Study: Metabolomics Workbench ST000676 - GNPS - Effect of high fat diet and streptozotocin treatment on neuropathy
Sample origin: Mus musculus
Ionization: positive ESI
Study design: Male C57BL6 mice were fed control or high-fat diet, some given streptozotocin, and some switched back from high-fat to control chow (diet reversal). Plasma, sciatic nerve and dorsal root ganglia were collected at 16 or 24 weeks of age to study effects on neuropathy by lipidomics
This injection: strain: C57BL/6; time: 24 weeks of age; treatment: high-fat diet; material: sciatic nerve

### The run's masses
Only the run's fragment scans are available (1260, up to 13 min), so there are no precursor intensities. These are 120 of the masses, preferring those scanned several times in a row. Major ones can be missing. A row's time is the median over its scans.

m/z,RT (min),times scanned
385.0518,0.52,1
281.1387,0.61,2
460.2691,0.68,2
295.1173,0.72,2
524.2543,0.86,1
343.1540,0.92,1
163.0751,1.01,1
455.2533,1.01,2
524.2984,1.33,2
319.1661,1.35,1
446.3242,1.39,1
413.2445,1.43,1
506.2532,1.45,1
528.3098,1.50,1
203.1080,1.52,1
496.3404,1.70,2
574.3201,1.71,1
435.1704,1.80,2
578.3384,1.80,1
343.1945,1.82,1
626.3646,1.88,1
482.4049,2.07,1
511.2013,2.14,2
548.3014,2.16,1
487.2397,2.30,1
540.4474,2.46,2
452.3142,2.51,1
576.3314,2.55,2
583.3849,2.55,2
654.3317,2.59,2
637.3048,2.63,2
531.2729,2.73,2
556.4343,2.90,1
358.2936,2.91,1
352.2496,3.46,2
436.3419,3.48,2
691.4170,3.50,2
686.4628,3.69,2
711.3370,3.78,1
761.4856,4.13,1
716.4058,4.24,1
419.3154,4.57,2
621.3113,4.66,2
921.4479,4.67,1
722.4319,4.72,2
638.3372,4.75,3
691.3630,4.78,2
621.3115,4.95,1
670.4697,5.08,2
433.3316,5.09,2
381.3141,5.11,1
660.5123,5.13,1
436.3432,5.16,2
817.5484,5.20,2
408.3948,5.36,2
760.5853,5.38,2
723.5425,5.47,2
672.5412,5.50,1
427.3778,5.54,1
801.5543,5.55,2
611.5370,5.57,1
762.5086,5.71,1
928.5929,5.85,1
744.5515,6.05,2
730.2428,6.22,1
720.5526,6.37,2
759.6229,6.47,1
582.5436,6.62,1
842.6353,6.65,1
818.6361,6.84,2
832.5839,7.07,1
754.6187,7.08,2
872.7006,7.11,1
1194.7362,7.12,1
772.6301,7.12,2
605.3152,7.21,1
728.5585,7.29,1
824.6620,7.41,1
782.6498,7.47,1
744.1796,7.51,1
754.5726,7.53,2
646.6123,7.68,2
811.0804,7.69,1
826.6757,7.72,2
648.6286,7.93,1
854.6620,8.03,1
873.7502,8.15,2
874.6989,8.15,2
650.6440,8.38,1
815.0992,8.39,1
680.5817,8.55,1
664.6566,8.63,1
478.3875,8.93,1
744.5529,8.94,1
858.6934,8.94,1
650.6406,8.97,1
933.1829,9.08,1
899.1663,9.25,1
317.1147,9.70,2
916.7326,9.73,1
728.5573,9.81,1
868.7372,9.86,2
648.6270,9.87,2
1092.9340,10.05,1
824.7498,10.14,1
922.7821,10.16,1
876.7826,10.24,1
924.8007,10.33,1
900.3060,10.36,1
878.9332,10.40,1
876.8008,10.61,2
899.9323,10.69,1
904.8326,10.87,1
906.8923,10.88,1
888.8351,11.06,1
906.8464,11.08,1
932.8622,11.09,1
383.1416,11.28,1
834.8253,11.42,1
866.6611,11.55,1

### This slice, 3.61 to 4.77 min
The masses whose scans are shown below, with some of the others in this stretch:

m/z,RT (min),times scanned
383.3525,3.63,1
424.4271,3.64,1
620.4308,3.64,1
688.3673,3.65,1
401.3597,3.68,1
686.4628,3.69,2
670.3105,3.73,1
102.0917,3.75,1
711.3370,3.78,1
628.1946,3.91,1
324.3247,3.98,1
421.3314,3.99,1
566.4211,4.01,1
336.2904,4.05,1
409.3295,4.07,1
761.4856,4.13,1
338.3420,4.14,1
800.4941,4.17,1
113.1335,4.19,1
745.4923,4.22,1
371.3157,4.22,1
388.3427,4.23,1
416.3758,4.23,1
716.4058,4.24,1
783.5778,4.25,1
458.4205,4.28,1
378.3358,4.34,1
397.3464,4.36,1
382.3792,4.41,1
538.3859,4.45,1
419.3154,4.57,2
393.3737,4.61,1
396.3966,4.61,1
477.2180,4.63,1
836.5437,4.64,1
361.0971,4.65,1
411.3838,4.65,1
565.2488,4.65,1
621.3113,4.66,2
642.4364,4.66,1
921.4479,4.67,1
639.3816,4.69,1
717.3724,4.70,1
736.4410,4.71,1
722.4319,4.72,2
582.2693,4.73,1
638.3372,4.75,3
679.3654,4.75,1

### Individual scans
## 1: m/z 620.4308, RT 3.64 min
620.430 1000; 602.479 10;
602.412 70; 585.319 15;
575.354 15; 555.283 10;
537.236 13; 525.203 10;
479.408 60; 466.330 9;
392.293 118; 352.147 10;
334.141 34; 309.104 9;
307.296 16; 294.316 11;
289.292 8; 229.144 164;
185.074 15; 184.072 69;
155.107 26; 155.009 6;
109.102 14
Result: Fragments: 479.408 C30H55O4+, 392.293 C20H43NO4P+, 229.144 C12H21O4+. Best ion formula, uncertain: C32H63NO8P+. Confidence 0.83.

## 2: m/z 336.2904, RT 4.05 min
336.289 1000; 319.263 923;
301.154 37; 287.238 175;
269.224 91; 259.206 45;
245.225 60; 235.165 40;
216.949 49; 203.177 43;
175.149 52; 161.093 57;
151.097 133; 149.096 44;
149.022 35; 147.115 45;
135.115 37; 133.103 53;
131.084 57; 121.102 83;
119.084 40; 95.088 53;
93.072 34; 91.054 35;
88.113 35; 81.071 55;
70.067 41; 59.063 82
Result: The ion is C21H38NO2+. A better scan would help confirm this. Confidence 0.94.

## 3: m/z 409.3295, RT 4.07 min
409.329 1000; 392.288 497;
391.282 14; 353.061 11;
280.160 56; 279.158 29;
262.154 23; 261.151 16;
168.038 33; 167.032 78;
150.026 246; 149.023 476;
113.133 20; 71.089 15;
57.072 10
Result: Best ion formula, uncertain: C23H46NaO4+. Another ion of the same compound would help confirm this.

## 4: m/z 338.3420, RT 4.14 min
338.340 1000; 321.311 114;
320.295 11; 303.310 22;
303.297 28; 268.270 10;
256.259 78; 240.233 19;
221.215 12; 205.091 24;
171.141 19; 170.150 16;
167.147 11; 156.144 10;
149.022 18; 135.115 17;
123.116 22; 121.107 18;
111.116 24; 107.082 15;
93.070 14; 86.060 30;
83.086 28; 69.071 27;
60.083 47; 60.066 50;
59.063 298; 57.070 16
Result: Best ion formula, uncertain: C22H44NO+. A better scan would help confirm this.

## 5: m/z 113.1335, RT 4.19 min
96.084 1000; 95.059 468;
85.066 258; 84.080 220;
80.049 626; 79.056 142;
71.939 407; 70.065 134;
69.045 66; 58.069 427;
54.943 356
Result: No confident formula. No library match.

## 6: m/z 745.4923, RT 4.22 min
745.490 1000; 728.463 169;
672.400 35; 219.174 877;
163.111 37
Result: Tentatively CC(C)(C)c1cc(Cn2c(=O)n(Cc3cc(C(C)(C)C)c(O)c(C(C)(C)C)c3)c(=O)n(Cc3cc(C(C)(C)C)c(O)c(C(C)(C)C)c3)c2=O)ccc1O (C44H61N3O6, [M+NH4]+). Confidence 0.67.
Ranked candidates for C44H61N3O6 [M+NH4]+:
CC(C)(C)c1cc(Cn2c(=O)n(Cc3cc(C(C)(C)C)c(O)c(C(C)(C)C)c3)c(=O)n(Cc3cc(C(C)(C)C)c(O)c(C(C)(C)C)c3)c2=O)ccc1O 0.67
not listed 0.33

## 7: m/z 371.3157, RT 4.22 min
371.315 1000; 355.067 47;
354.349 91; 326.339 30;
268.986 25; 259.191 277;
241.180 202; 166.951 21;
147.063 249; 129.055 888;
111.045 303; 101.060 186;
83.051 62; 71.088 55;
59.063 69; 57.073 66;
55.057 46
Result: The ion is C22H43O4+. A better scan would help confirm this. Confidence 0.97.

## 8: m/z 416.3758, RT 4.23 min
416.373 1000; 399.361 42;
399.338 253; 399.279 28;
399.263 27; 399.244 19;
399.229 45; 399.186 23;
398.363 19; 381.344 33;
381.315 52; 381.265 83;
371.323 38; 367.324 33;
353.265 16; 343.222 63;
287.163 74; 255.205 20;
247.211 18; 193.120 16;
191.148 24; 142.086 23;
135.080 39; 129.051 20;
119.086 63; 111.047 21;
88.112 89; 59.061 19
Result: Low-mass fragments fit 119.086 C9H11+, 88.112 C5H14N+, 59.061 C2H7N2+. No confident formula. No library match.

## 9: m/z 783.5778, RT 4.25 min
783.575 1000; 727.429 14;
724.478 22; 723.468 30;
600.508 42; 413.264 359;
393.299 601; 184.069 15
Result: Best ion formula, uncertain: C46H80NaO8+. A better scan would help confirm this. Confidence 0.69.

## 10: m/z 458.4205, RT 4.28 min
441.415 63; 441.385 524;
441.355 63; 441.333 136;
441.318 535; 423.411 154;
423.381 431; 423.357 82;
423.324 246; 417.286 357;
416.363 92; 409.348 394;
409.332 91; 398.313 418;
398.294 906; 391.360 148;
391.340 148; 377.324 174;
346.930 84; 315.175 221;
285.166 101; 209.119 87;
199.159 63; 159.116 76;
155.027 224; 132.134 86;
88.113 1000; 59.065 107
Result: Low-mass fragments fit 159.116 C12H15+, 88.113 C5H14N+. No confident formula. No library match.

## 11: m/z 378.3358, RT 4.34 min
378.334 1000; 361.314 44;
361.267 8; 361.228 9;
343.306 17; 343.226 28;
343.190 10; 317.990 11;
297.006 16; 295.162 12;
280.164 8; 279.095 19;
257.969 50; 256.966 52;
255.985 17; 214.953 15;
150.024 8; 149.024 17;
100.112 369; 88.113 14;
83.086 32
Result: Low-mass fragments fit 100.112 C6H14N+, 83.086 C6H11+. No confident formula. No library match.

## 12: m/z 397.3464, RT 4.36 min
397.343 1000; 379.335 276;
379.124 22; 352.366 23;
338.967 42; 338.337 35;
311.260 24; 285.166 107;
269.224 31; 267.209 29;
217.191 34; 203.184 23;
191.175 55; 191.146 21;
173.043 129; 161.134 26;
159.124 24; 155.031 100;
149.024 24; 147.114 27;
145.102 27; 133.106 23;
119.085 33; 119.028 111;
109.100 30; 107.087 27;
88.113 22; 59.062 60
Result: Low-mass fragments fit 159.124 C6H15N4O+, 119.085 C9H11+, 109.100 C8H13+, 88.113 C5H14N+. No confident formula. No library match.

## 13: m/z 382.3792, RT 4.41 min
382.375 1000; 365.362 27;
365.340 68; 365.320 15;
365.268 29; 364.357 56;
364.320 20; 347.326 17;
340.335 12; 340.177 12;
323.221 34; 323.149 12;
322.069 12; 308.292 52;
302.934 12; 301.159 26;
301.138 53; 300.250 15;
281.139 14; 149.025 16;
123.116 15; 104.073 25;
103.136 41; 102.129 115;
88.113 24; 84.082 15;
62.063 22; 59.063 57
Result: Low-mass fragments fit 123.116 C9H15+, 102.129 C6H16N+, 88.113 C5H14N+. No confident formula. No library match.

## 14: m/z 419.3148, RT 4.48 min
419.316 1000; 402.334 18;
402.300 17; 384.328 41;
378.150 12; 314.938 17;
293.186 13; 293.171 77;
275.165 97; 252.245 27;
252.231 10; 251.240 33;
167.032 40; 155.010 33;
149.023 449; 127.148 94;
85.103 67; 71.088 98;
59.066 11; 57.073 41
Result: Likely formula C26H42O4 ([M+H]+, ion C26H43O4+). Confidence 0.76. Likely class: Benzene and substituted derivatives. A better scan would help confirm this.
Ranked candidates for C26H42O4 [M+H]+:
Diisononyl phthalate, CC(C)CCCCCCOC(=O)c1ccccc1C(=O)OCCCCCCC(C)C 0.12
2-(15-methylheptadecoxycarbonyl)benzoic acid, CCC(C)CCCCCCCCCCCCCCOC(=O)c1ccccc1C(=O)O 0.11
2-(16-methylheptadecoxycarbonyl)benzoic acid, CC(C)CCCCCCCCCCCCCCCOC(=O)c1ccccc1C(=O)O 0.08
bis(4,5-dimethylheptyl) benzene-1,2-dicarboxylate, CCC(C)C(C)CCCOC(=O)c1ccccc1C(=O)OCCCC(C)C(C)CC 0.06
CCCCCCCCCCCCOC(=O)c1ccccc1C(=O)OC(C)C(C)(C)C 0.04
not listed 0.59

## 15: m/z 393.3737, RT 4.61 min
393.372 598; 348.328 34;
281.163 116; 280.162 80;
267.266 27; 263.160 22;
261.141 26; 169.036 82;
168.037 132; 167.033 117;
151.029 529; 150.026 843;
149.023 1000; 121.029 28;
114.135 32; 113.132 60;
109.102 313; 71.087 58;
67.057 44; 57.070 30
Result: Low-mass fragments fit 113.132 C8H17+, 109.102 C8H13+. No confident formula. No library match.

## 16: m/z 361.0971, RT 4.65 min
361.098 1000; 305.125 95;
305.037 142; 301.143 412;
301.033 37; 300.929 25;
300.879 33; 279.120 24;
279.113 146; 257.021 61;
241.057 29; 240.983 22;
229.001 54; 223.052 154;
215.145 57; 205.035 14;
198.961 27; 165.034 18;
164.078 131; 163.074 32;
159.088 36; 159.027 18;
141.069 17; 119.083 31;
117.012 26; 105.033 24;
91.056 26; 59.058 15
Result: Best ion formula, uncertain: C22H18O3P+. May be an in-source fragment.

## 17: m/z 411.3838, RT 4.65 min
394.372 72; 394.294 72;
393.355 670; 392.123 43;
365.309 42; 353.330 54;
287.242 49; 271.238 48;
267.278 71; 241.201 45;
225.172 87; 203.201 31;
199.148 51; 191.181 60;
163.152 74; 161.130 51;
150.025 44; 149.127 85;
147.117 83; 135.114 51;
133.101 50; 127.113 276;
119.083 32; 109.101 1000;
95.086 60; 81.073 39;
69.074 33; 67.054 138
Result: Low-mass fragments fit 147.117 C11H15+, 133.101 C10H13+, 109.101 C8H13+, 95.086 C7H11+, 67.054 C5H7+. No confident formula. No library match.

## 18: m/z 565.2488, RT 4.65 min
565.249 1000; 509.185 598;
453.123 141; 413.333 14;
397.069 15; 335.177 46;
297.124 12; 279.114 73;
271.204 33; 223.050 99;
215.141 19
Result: Best ion formula, uncertain: C29H43O7P2+. Confidence 0.58.

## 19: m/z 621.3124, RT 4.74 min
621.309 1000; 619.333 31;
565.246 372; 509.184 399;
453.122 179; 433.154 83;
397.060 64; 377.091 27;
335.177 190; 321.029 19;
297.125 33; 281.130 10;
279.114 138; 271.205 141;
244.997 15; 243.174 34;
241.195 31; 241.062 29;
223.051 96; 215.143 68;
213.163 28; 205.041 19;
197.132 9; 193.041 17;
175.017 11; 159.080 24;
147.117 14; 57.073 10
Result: Assigned ions: 565.246 C29H43O7P2+, 509.184 C25H35O7P2+, 453.122 C21H27O7P2+, 271.205 C19H27O+. Likely formula C33H50O7P2 ([M+H]+, ion C33H51O7P2+). Confidence 0.95.

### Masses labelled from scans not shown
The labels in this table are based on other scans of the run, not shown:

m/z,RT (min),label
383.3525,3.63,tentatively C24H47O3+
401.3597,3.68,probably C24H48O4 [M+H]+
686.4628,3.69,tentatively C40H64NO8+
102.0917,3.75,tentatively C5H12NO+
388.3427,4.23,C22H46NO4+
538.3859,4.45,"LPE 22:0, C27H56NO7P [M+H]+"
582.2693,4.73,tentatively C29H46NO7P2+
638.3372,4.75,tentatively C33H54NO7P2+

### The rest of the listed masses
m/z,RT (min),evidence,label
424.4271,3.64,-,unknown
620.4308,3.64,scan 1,tentatively C32H63NO8P+
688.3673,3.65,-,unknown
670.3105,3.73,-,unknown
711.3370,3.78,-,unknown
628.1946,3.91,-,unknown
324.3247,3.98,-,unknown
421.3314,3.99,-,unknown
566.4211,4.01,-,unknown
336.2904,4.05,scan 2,probably C21H38NO2+
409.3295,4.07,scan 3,tentatively C23H46NaO4+
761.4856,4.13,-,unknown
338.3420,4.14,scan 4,tentatively C22H44NO+
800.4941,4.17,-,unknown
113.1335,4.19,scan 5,unknown
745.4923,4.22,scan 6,"tentatively CC(C)(C)c1cc(Cn2c(=O)n(Cc3cc(C(C)(C)C)c(O)c(C(C)(C)C)c3)c(=O)n(Cc3cc(C(C)(C)C)c(O)c(C(C)(C)C)c3)c2=O)ccc1O, C44H61N3O6 [M+NH4]+, usually a lab contaminant"
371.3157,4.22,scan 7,probably C22H43O4+
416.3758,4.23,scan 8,unknown
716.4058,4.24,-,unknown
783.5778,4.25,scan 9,tentatively C46H80NaO8+
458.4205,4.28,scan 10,unknown
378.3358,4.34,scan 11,unknown
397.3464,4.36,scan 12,unknown
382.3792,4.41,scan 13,unknown
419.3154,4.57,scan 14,probably C26H42O4 [M+H]+
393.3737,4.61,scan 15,unknown
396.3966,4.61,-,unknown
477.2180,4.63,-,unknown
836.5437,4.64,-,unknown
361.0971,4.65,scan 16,tentatively C22H18O3P+
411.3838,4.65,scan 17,unknown
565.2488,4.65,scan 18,tentatively C29H43O7P2+
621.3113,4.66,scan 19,probably C33H50O7P2 [M+H]+
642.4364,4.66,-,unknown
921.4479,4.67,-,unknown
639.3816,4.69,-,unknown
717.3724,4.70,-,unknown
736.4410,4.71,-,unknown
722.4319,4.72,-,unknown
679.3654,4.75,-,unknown